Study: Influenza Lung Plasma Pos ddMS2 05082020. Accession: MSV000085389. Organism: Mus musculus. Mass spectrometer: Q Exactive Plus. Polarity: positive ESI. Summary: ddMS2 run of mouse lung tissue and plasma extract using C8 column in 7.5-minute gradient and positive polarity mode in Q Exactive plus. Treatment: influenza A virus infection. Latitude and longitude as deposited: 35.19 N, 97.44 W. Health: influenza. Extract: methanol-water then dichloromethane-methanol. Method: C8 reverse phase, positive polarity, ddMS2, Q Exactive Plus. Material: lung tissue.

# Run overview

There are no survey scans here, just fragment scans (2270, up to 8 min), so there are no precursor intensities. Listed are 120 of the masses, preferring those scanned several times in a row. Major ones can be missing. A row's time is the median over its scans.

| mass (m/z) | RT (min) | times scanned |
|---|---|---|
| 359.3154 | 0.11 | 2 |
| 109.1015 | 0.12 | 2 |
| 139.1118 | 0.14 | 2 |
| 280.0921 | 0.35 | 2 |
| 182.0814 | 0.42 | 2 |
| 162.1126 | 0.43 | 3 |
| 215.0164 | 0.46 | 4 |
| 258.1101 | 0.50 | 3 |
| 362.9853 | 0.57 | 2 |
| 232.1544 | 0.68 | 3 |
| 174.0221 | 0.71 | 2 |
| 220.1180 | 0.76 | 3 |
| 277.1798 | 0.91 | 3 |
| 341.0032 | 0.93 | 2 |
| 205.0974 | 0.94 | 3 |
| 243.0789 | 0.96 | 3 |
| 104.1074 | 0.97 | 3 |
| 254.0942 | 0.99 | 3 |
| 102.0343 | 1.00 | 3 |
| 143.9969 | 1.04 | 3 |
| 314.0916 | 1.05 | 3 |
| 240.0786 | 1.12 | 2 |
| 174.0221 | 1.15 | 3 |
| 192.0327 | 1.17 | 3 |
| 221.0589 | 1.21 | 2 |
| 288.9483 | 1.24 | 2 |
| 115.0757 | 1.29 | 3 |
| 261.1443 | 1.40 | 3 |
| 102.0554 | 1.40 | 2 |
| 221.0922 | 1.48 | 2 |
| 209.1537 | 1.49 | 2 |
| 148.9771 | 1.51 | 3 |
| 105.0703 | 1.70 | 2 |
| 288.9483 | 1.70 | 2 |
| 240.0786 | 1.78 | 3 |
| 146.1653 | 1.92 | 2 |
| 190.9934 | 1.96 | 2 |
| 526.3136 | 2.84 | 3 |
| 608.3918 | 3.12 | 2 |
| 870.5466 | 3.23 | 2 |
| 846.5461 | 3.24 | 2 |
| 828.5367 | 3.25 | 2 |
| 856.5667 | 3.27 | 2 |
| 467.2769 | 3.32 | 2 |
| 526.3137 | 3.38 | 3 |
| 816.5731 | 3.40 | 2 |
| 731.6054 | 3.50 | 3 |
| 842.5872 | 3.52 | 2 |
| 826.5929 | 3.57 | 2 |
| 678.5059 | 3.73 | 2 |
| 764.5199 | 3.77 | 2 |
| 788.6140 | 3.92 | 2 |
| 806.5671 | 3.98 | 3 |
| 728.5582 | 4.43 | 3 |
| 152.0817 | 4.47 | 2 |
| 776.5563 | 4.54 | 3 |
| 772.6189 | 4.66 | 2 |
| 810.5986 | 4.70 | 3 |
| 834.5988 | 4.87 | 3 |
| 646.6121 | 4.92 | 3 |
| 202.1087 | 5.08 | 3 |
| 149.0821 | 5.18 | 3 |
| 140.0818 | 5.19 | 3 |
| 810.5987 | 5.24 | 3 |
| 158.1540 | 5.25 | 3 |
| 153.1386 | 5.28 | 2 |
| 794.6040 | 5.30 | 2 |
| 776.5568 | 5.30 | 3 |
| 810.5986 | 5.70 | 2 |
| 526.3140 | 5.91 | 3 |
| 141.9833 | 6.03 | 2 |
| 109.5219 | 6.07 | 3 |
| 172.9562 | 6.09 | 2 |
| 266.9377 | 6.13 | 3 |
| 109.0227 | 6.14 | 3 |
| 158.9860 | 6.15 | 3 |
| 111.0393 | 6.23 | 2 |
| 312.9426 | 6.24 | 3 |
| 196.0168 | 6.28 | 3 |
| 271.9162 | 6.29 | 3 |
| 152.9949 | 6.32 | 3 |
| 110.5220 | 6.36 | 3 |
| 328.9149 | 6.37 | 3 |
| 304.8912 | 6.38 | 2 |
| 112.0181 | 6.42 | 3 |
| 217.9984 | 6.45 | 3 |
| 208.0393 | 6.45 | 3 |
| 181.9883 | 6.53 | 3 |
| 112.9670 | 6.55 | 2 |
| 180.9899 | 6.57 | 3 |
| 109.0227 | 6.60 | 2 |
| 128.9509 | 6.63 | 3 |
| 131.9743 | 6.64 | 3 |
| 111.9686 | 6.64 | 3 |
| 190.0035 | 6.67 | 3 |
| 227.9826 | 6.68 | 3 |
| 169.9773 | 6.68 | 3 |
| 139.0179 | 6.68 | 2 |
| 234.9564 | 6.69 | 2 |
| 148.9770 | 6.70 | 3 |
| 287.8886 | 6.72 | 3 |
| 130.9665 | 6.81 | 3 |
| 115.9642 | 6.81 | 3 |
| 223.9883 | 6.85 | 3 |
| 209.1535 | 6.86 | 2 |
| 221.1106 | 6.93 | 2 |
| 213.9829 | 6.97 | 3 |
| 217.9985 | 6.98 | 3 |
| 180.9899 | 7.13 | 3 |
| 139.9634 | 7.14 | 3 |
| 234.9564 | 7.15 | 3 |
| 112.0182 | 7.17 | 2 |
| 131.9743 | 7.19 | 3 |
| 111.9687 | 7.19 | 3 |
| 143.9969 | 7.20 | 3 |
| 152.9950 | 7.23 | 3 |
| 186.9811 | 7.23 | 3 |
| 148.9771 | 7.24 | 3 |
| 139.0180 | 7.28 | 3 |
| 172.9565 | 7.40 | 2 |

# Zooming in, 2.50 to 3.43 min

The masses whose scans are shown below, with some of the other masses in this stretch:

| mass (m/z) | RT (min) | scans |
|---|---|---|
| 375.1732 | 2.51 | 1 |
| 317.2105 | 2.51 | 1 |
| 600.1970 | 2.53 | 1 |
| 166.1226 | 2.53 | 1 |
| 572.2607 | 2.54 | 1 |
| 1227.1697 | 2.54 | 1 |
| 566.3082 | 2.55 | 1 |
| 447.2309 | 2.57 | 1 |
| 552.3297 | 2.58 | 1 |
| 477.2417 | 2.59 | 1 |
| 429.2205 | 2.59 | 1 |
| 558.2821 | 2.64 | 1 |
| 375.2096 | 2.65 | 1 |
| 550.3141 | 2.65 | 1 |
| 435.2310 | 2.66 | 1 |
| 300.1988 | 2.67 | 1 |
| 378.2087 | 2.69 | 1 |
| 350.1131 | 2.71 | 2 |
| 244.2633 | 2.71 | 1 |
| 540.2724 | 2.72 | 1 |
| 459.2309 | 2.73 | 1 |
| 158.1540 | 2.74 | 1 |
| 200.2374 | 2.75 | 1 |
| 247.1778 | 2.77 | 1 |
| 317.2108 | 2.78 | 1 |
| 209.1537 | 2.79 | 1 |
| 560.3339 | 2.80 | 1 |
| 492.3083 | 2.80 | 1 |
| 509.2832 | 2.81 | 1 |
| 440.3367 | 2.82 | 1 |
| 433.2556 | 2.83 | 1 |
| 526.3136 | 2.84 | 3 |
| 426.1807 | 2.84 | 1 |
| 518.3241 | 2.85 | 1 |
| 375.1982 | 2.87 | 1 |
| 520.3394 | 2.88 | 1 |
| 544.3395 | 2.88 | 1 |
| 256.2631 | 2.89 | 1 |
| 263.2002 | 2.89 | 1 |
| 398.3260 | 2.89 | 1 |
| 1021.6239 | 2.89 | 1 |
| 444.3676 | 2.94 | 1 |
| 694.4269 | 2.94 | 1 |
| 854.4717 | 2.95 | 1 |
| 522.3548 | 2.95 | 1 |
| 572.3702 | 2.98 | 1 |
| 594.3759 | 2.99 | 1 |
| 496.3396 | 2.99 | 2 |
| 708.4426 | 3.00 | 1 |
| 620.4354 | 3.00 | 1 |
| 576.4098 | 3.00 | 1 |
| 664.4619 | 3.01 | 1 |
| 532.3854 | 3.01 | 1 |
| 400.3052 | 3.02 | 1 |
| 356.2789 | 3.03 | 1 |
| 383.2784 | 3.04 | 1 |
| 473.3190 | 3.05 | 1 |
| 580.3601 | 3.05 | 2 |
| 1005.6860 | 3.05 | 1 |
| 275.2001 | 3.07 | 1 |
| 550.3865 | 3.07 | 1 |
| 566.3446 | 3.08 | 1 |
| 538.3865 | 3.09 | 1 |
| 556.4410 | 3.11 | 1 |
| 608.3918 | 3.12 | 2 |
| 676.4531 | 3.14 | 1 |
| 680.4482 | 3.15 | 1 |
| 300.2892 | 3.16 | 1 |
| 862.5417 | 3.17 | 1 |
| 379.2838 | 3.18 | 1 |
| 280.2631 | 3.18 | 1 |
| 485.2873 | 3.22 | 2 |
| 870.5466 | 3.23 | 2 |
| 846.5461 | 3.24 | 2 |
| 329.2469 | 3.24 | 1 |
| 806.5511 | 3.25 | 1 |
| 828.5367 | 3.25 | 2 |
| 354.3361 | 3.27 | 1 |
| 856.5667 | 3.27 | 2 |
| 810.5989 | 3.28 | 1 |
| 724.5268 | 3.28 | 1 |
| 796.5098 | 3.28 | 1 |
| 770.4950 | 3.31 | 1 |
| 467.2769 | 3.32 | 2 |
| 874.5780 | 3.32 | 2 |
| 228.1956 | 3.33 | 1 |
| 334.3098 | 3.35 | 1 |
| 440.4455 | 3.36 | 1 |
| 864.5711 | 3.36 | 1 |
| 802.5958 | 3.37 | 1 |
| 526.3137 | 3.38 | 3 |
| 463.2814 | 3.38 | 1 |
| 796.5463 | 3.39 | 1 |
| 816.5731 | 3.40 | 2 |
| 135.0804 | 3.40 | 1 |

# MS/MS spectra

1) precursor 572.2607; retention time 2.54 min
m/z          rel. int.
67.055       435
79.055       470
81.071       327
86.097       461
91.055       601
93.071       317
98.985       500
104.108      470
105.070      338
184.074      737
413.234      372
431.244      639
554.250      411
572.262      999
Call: Mass differences fit C2H8NO4P to 431.244. Tentative formulas, best first: C27H43NO10P+ 0.63; C32H39NNaO7+ 0.20. If right, neutral C27H42NO10P, [M+H]+. Assuming C27H43NO10P+: assigned product ions: 184.074 C5H15NO4P+, 105.070 C8H9+, 104.108 C5H14NO+, 98.985 H4O4P+, 93.071 C7H9+, 91.055 C7H7+, 86.097 C5H12N+, 81.071 C6H9+, 79.055 C6H7+, 67.055 C5H7+. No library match.

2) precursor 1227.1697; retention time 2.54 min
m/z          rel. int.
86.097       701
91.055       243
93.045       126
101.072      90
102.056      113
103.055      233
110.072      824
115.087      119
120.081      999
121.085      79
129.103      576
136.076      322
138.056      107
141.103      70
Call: By mass alone: 138.056 C7H8NO2+, 120.081 C8H10N+, 115.087 C5H11N2O+, 110.072 C5H8N3+, 103.055 C8H7+, 102.056 C4H8NO2+, 101.072 C4H9N2O+, 93.045 C5H5N2+, 91.055 C7H7+, 86.097 C5H12N+. No confident formula. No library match.

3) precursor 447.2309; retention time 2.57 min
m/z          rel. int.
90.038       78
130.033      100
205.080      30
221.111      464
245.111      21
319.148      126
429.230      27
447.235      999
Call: Tentative formulas, best first: C24H35N2O4S+ 0.52. If right, neutral C24H34N2O4S, [M+H]+. Assuming C24H35N2O4S+: assigned product ions: 319.148 C17H23N2O2S+, 245.111 C14H17N2S+, 221.111 C12H17N2S+, 205.080 C11H13N2S+, 130.033 C5H8NOS+, 90.038 C3H8NS+. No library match.

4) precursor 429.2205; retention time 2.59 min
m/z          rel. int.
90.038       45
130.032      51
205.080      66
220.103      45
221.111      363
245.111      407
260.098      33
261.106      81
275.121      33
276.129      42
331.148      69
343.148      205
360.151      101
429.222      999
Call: Tentative formulas, best first: C24H33N2O3S+ 0.68. If right, neutral C24H32N2O3S, [M+H]+. Assuming C24H33N2O3S+: assigned product ions: 343.148 C19H23N2O2S+, 331.148 C18H23N2O2S+, 275.121 C15H19N2OS+, 261.106 C14H17N2OS+, 245.111 C14H17N2S+, 221.111 C12H17N2S+, 205.080 C11H13N2S+, 130.032 C5H8NOS+, 90.038 C3H8NS+. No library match.

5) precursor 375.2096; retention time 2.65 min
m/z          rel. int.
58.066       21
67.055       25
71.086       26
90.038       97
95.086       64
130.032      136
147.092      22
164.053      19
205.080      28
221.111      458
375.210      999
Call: Tentative formulas, best first: C21H31N2O2S+ 0.84. If right, neutral C21H30N2O2S, [M+H]+. Assuming C21H31N2O2S+: fragments: 221.111 C12H17N2S+, 205.080 C11H13N2S+, 164.053 C9H10NS+, 147.092 C9H11N2+, 130.032 C5H8NOS+, 95.086 C7H11+, 90.038 C3H8NS+, 71.086 C5H11+, 67.055 C5H7+, 58.066 C3H8N+. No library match.

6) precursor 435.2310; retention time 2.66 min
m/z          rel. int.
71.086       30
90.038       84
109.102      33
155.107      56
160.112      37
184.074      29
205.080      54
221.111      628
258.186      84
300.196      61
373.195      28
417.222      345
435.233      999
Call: Mass differences fit H2O to 417.222. Tentative formulas, best first: C23H35N2O4S+ 0.82. If right, neutral C23H34N2O4S, [M+H]+. Assuming C23H35N2O4S+: fragment formulas: 417.222 C23H33N2O3S+, 373.195 C21H29N2O2S+, 300.196 C19H26NO2+, 258.186 C17H24NO+, 221.111 C12H17N2S+, 205.080 C11H13N2S+, 160.112 C11H14N+, 155.107 C9H15O2+, 109.102 C8H13+, 90.038 C3H8NS+, 71.086 C5H11+. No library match.

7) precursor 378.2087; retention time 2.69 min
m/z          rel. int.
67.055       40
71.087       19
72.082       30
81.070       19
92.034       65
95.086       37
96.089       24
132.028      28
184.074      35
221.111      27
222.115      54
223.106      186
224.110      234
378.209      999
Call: By mass alone: 95.086 C7H11+, 81.070 C6H9+, 72.082 C4H10N+, 71.087 C5H11+, 67.055 C5H7+. No confident formula. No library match.

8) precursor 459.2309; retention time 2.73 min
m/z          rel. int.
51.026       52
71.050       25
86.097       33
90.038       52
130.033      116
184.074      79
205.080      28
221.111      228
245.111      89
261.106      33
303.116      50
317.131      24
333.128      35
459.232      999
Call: Tentative formulas, best first: C25H35N2O4S+ 0.61. If right, neutral C25H34N2O4S, [M+H]+. Assuming C25H35N2O4S+: fragment formulas: 333.128 C17H21N2O3S+, 261.106 C14H17N2OS+, 245.111 C14H17N2S+, 221.111 C12H17N2S+, 205.080 C11H13N2S+, 130.033 C5H8NOS+, 90.038 C3H8NS+, 86.097 C5H12N+, 71.050 C4H7O+. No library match.

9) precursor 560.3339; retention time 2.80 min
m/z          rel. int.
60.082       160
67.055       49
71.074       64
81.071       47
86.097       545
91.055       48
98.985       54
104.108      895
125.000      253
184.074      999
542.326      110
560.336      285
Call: Likely formula C28H50NO8P ([M+H]+, ion C28H51NO8P+). Likely class: Glycerophospholipids.
Peak assignments:
60.082: C3H10N+
67.055: C5H7+
81.071: C6H9+
86.097: C5H12N+
91.055: C7H7+
98.985: H4O4P+
104.108: C5H14NO+
125.000: C2H6O4P+
184.074: C5H15NO4P+
542.326: C28H49NO7P+ (H2O lost)
560.336: C28H51NO8P+ precursor

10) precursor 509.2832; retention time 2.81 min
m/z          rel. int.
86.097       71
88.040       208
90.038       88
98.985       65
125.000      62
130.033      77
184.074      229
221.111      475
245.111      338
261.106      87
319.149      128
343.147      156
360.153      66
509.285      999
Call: By mass alone: 88.040 C3H6NO2+, 86.097 C5H12N+. No confident formula. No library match.

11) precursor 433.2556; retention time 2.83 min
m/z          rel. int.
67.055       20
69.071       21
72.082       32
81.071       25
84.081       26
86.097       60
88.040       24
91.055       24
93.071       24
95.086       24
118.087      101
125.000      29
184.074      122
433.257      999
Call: By mass alone: 118.087 C5H12NO2+, 95.086 C7H11+, 93.071 C7H9+, 91.055 C7H7+, 88.040 C3H6NO2+, 86.097 C5H12N+, 84.081 C5H10N+, 81.071 C6H9+, 72.082 C4H10N+, 69.071 C5H9+, 67.055 C5H7+. No confident formula. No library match.

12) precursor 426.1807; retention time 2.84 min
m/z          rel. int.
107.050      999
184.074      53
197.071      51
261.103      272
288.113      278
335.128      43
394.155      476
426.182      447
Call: Ion formula probably C26H24N3O3+.
Chance of each structure for C26H23N3O3 [M+H]+:
COC1(Cc2ccc(O)cc2)N=C2C=NC(c3ccccc3)=CN2C1c1ccc(O)cc1 (in silico): 16%
none of these: 84%
Peak assignments:
107.050: C7H7O+
197.071: C12H9N2O+
261.103: C17H13N2O+
288.113: C18H14N3O+
394.155: C25H20N3O2+ (CH4O lost)
426.182: C26H24N3O3+ precursor

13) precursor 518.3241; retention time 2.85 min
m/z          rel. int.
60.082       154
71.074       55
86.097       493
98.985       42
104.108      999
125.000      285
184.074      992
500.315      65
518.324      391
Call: Ion formula probably C24H50NNaO7P+. Another ion of the same compound would help confirm this.
Peak assignments:
60.082: C3H10N+
86.097: C5H12N+
104.108: C5H14NO+
500.315: C24H48NNaO6P+ (H2O lost)
518.324: C24H50NNaO7P+ precursor

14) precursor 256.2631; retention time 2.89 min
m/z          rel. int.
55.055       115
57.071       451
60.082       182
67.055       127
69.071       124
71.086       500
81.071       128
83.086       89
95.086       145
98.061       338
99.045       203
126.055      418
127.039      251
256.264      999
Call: Likely formula C16H33NO ([M+H]+, ion C16H34NO+).
Peak assignments:
55.055: C4H7+
57.071: C4H9+
60.082: C3H10N+
67.055: C5H7+
69.071: C5H9+
71.086: C5H11+
81.071: C6H9+
83.086: C6H11+
95.086: C7H11+
256.264: C16H34NO+ precursor

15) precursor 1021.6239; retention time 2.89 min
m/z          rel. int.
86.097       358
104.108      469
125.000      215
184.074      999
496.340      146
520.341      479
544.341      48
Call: By mass alone: 104.108 C5H14NO+, 86.097 C5H12N+. No confident formula. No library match.

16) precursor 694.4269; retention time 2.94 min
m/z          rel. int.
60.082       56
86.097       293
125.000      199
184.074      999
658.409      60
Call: By mass alone: 86.097 C5H12N+, 60.082 C3H10N+. Tentative formulas, best first: C34H65NO11P+ 0.50; C39H61NNaO8+ 0.10. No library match.

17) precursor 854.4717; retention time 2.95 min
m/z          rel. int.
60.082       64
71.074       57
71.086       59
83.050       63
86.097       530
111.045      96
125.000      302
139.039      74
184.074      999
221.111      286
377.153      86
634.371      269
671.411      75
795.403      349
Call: Mass differences fit C3H9N to 795.403. By mass alone: 111.045 C6H7O2+, 86.097 C5H12N+, 83.050 C5H7O+, 71.086 C5H11+, 60.082 C3H10N+. No confident formula. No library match.

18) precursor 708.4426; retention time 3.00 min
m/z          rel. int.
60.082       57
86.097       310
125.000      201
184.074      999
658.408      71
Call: Ion formula probably C35H67NO11P+.
Peak assignments:
60.082: C3H10N+
86.097: C5H12N+
125.000: C2H6O4P+
184.074: C5H15NO4P+
658.408: C34H61NO9P+

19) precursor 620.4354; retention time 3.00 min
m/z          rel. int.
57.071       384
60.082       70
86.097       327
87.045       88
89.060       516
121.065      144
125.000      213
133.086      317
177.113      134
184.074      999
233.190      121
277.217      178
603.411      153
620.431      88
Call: Mass differences fit NH3 to 603.411. By mass alone: 89.060 C4H9O2+, 87.045 C4H7O2+, 86.097 C5H12N+, 60.082 C3H10N+, 57.071 C4H9+. No confident formula. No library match.

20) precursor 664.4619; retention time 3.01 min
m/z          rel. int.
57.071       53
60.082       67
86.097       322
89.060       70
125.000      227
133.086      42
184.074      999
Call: By mass alone: 89.060 C4H9O2+, 86.097 C5H12N+, 60.082 C3H10N+, 57.071 C4H9+. No confident formula. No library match.

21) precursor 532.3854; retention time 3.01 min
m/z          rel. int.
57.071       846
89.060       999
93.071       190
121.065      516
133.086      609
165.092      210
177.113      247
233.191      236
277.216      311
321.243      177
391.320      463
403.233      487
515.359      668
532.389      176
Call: Likely CC(C)(C)CC(C)(C)c1ccc(OCCOCCOCCOCCOCCOCCOCCO)cc1 (C28H50O8, [M+NH4]+). Likely class: Benzene and substituted derivatives.
Chance of each structure for C28H50O8 [M+NH4]+:
CC(C)(C)CC(C)(C)c1ccc(OCCOCCOCCOCCOCCOCCOCCO)cc1: 76%
none of these: 24%
Peak assignments:
57.071: C4H9+ (piece *C(C)(C)C)
93.071: C7H9+
121.065: C8H9O+
165.092: C10H13O2+
233.191: C16H25O+ (piece *CCOc1ccc(C(C)(C)CC(C)(C)C)cc1)
403.233: C20H35O8+ (piece *c1ccc(OCCOCCOCCOCCOCCOCCOCCO)cc1)
515.359: C28H51O8+ (NH3 lost)
532.389: C28H54NO8+ precursor

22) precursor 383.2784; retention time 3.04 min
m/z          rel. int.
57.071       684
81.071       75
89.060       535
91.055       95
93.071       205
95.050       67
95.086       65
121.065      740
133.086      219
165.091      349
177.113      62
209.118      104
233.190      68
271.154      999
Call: Likely Triton X-45(n=4), CC(C)(C)CC(C)(C)c1ccc(OCCOCCOCCOCCO)cc1 (C22H38O5, [M+H]+). Likely class: Benzene and substituted derivatives.
Chance of each structure for C22H38O5 [M+H]+:
Triton X-45(n=4), CC(C)(C)CC(C)(C)c1ccc(OCCOCCOCCOCCO)cc1: 77%
none of these: 23%
Peak assignments:
57.071: C4H9+ (piece *C(C)(C)C)
81.071: C6H9+
91.055: C7H7+
93.071: C7H9+
95.050: C6H7O+
95.086: C7H11+
121.065: C8H9O+
165.091: C10H13O2+
209.118: C12H17O3+
271.154: C14H23O5+ (piece *c1ccc(OCCOCCOCCOCCO)cc1)

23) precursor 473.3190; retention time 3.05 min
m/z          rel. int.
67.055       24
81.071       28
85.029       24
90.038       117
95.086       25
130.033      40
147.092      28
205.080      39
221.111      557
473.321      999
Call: Tentative formulas, best first: C28H45N2O2S+ 0.84. If right, neutral C28H44N2O2S, [M+H]+. Assuming C28H45N2O2S+: fragment formulas: 221.111 C12H17N2S+, 205.080 C11H13N2S+, 147.092 C9H11N2+, 130.033 C5H8NOS+, 95.086 C7H11+, 90.038 C3H8NS+, 85.029 C4H5O2+, 81.071 C6H9+, 67.055 C5H7+. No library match.

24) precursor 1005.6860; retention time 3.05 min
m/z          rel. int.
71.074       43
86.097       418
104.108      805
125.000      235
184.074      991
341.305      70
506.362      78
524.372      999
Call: By mass alone: 104.108 C5H14NO+, 86.097 C5H12N+. No confident formula. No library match.

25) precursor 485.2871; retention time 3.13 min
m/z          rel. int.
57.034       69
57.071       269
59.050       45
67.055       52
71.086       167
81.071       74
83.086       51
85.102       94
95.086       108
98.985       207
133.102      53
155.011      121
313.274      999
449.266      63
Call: A weak lead: LPG 16:0, C22H45O9P, [M+H]+.
Peak assignments:
57.034: C3H5O+
57.071: C4H9+
59.050: C3H7O+
67.055: C5H7+
71.086: C5H11+
81.071: C6H9+
83.086: C6H11+
85.102: C6H13+
95.086: C7H11+
98.985: H4O4P+
133.102: C10H13+
155.011: C3H8O5P+
313.274: C19H37O3+

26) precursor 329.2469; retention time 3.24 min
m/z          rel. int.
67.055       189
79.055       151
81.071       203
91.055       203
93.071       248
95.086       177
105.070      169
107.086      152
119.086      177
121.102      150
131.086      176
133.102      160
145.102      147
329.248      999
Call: Ion formula C22H33O2+; adduct and structure open. Likely class: Fatty Acyls.
Peak assignments:
67.055: C5H7+
79.055: C6H7+
81.071: C6H9+
91.055: C7H7+
93.071: C7H9+
95.086: C7H11+
105.070: C8H9+
107.086: C8H11+
119.086: C9H11+
121.102: C9H13+
131.086: C10H11+
133.102: C10H13+
145.102: C11H13+
329.248: C22H33O2+ precursor

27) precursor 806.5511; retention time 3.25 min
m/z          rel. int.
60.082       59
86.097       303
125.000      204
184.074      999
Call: Ion formula C42H81NO11P+; adduct and structure open. Likely class: Glycerophospholipids.
Peak assignments:
60.082: C3H10N+
86.097: C5H12N+
125.000: C2H6O4P+
184.074: C5H15NO4P+

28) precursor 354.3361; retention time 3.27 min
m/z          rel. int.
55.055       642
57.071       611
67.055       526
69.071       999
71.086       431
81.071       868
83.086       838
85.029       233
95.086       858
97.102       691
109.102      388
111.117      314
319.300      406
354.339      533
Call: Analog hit: FA 22:1 amide | [M+H]+ | delta +15.9949 | +O. Ion C22H44NO2+, neutral C22H43NO2. Most simply an extra oxygen (hydroxylated or oxidized form), position undetermined. Treat the relationship as a lead only.
Peak assignments:
55.055: C4H7+
57.071: C4H9+
67.055: C5H7+
69.071: C5H9+
71.086: C5H11+
81.071: C6H9+
83.086: C6H11+
95.086: C7H11+
97.102: C7H13+
109.102: C8H13+
111.117: C8H15+
319.300: C22H39O+ (H2O + NH3 lost)
354.339: C22H44NO2+ precursor

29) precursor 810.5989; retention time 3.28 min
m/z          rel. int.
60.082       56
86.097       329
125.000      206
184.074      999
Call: [M+H]+ of PC 38:4, C46H84NO8P (rule-based lipid annotation).
Peak assignments:
60.082: C3H10N+
86.097: C5H12N+
125.000: C2H6O4P+
184.074: C5H15NO4P+

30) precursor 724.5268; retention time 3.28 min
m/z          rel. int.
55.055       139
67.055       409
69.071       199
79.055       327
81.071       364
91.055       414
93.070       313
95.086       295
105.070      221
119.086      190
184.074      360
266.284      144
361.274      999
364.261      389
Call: Ion formula C41H75NO7P+; adduct and structure open. Likely class: Glycerophospholipids.
Peak assignments:
55.055: C4H7+
67.055: C5H7+
69.071: C5H9+
79.055: C6H7+
81.071: C6H9+
91.055: C7H7+
93.070: C7H9+
95.086: C7H11+
105.070: C8H9+
119.086: C9H11+
184.074: C5H15NO4P+
266.284: C18H36N+
361.274: C23H37O3+
364.261: C18H39NO4P+

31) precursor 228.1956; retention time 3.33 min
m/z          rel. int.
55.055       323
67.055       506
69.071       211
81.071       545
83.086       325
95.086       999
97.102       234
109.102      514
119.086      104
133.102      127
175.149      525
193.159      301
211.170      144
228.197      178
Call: Ion formula C13H26NO2+; adduct and structure open. Likely class: Fatty Acyls.
Peak assignments:
55.055: C4H7+
67.055: C5H7+
69.071: C5H9+
81.071: C6H9+
83.086: C6H11+
95.086: C7H11+
97.102: C7H13+
109.102: C8H13+
119.086: C9H11+
133.102: C10H13+
175.149: C13H19+ (2 H2O + NH3 lost)
193.159: C13H21O+ (H2O + NH3 lost)
211.170: C13H23O2+ (NH3 lost)
228.197: C13H26NO2+ precursor

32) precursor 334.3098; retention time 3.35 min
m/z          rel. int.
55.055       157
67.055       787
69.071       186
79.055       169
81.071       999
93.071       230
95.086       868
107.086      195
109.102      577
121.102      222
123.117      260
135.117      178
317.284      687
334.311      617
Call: Ion formula C22H40NO+; adduct and structure open. Likely class: Fatty Acyls.
Peak assignments:
55.055: C4H7+
67.055: C5H7+
69.071: C5H9+
79.055: C6H7+
81.071: C6H9+
93.071: C7H9+
95.086: C7H11+
107.086: C8H11+
109.102: C8H13+
121.102: C9H13+
123.117: C9H15+
135.117: C10H15+
317.284: C22H37O+ (NH3 lost)
334.311: C22H40NO+ precursor

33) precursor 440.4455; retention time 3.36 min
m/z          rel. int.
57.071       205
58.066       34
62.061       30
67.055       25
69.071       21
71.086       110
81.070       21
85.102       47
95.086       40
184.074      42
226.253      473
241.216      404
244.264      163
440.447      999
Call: Likely formula C28H57NO2 ([M+H]+, ion C28H58NO2+). Likely class: Fatty Acyls.
Peak assignments:
57.071: C4H9+
58.066: C3H8N+
62.061: C2H8NO+
67.055: C5H7+
69.071: C5H9+
71.086: C5H11+
81.070: C6H9+
85.102: C6H13+
95.086: C7H11+
226.253: C15H32N+
241.216: C15H29O2+
244.264: C15H34NO+
440.447: C28H58NO2+ precursor

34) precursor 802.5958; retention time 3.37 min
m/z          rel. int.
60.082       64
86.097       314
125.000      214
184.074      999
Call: [M+H]+ of PC 36:2;O, C44H84NO9P.
Peak assignments:
60.082: C3H10N+
86.097: C5H12N+
125.000: C2H6O4P+
184.074: C5H15NO4P+

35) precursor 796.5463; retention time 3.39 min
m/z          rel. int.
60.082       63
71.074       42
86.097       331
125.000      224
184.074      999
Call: Ion formula C42H80NNaO9P+; adduct and structure open. Likely class: Glycerophospholipids. Another ion of the same compound would help confirm this.
Peak assignments:
60.082: C3H10N+
86.097: C5H12N+

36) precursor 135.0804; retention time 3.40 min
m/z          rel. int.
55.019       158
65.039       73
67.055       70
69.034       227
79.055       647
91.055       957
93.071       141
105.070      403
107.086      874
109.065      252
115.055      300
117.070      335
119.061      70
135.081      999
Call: Ion formula C9H11O+; adduct and structure open.
Peak assignments:
55.019: C3H3O+ (C6H8 lost)
65.039: C5H5+ (C4H6O lost)
67.055: C5H7+ (C4H4O lost)
69.034: C4H5O+ (C5H6 lost)
79.055: C6H7+ (C3H4O lost)
91.055: C7H7+ (C2H4O lost)
93.071: C7H9+ (C2H2O lost)
105.070: C8H9+ (CH2O lost)
107.086: C8H11+ (CO lost)
109.065: C7H9O+ (C2H2 lost)
117.070: C9H9+ (H2O lost)
135.081: C9H11O+ precursor

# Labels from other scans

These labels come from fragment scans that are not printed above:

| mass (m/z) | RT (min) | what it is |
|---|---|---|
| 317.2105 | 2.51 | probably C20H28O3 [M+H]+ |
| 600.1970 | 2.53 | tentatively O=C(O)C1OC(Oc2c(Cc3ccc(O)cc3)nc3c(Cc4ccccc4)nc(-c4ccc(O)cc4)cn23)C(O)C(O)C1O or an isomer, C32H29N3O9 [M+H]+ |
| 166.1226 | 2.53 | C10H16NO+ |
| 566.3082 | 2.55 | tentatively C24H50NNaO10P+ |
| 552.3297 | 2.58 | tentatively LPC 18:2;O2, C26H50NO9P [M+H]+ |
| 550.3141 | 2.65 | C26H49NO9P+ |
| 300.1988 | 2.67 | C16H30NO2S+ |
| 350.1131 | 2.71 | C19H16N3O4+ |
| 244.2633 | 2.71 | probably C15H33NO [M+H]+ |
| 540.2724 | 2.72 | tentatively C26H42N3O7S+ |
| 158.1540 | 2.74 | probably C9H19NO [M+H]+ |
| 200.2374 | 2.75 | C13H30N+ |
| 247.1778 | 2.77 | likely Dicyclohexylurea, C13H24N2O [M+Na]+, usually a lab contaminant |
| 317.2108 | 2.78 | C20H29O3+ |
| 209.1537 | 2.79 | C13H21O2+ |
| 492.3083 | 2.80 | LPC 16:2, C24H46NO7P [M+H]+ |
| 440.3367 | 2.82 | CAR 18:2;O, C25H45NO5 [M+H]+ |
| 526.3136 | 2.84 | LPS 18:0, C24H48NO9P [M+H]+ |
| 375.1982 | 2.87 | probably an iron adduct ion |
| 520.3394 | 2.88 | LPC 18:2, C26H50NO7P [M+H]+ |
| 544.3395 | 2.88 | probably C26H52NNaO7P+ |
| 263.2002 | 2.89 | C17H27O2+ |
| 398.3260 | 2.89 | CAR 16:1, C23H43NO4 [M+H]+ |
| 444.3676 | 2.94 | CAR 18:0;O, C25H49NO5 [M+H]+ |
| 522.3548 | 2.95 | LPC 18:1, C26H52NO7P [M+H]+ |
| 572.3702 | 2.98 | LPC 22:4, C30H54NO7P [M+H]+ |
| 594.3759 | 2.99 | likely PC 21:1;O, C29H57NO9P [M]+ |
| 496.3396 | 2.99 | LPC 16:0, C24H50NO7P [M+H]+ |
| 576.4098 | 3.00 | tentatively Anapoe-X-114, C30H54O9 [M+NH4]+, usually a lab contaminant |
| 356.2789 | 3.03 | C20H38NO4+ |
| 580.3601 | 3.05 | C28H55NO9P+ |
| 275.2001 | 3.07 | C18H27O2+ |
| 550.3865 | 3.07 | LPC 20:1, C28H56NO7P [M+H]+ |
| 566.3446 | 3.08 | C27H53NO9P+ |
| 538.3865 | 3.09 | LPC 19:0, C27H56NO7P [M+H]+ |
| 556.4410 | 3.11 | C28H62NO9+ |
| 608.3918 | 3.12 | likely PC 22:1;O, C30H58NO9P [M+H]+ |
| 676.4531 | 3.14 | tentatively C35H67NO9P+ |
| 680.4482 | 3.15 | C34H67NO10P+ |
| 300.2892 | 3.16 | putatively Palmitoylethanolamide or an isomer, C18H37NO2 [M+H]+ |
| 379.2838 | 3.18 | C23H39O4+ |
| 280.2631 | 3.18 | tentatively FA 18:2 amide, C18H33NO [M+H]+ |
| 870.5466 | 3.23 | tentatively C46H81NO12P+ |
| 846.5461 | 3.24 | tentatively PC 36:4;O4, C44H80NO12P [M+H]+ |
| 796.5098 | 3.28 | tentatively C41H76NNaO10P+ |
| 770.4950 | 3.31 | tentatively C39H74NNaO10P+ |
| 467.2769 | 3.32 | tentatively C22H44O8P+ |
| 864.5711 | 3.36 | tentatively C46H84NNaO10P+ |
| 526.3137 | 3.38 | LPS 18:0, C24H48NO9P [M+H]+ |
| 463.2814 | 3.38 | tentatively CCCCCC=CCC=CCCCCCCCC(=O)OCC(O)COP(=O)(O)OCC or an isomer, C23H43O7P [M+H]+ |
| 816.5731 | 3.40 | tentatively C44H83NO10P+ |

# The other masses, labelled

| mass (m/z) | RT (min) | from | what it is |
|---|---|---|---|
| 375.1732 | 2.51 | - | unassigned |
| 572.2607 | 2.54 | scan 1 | unassigned |
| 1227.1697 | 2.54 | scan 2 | unassigned |
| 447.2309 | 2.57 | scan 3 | unassigned |
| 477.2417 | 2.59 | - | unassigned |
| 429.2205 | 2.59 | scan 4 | unassigned |
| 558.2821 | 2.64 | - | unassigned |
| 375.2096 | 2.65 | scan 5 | unassigned |
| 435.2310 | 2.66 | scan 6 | unassigned |
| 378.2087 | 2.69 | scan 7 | unassigned |
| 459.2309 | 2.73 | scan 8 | unassigned |
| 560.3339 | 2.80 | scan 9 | probably C28H50NO8P [M+H]+ |
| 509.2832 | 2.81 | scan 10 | unassigned |
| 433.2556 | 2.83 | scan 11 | unassigned |
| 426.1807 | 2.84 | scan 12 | tentatively C26H24N3O3+ |
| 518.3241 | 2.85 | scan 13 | tentatively C24H50NNaO7P+ |
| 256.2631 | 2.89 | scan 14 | probably C16H33NO [M+H]+ |
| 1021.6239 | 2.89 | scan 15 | unassigned |
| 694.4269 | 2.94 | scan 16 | unassigned |
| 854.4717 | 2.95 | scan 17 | unassigned |
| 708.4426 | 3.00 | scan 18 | tentatively C35H67NO11P+ |
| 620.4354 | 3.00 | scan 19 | unassigned |
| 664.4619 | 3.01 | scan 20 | unassigned |
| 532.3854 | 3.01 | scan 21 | likely CC(C)(C)CC(C)(C)c1ccc(OCCOCCOCCOCCOCCOCCOCCO)cc1, C28H50O8 [M+NH4]+, usually a lab contaminant |
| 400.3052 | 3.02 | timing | probably [M+NH4]+ of the molecule that gives 383.2784 (likely Triton X-45(n=4)), usually a lab contaminant |
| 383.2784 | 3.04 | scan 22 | likely Triton X-45(n=4), C22H38O5 [M+H]+, usually a lab contaminant |
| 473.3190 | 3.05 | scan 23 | unassigned |
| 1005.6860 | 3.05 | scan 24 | unassigned |
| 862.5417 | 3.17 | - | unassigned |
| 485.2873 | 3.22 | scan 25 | tentatively LPG 16:0, C22H45O9P [M+H]+ |
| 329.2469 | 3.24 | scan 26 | C22H33O2+ |
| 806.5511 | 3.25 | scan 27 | C42H81NO11P+ |
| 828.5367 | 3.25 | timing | probably [M+H-H2O]+ of the molecule that gives 846.5461 (tentatively PC 36:4;O4) |
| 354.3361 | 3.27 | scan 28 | probably C22H43NO2 [M+H]+ |
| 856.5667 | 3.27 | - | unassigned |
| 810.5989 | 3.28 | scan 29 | PC 38:4, C46H84NO8P [M+H]+ |
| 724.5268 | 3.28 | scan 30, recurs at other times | C41H75NO7P+ (perhaps background, or a peak's tail) |
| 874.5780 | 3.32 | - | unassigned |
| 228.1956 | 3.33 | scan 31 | C13H26NO2+ |
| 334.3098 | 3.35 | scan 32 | C22H40NO+ |
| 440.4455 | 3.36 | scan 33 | probably C28H57NO2 [M+H]+ |
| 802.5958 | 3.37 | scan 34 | PC 36:2;O, C44H84NO9P [M+H]+ |
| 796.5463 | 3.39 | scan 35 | probably C42H80NNaO9P+ |
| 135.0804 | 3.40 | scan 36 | C9H11O+ |

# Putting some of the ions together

- At 3.04 min, 2 masses probably come from one molecule, likely Triton X-45(n=4) (C22H38O5), usually a lab contaminant: 383.2784 [M+H]+ and 400.3052 [M+NH4]+.
- At 3.24 min, 2 masses probably come from one molecule, tentatively PC 36:4;O4 (C44H80NO12P): 846.5461 [M+H]+ and 828.5367 [M+H-H2O]+.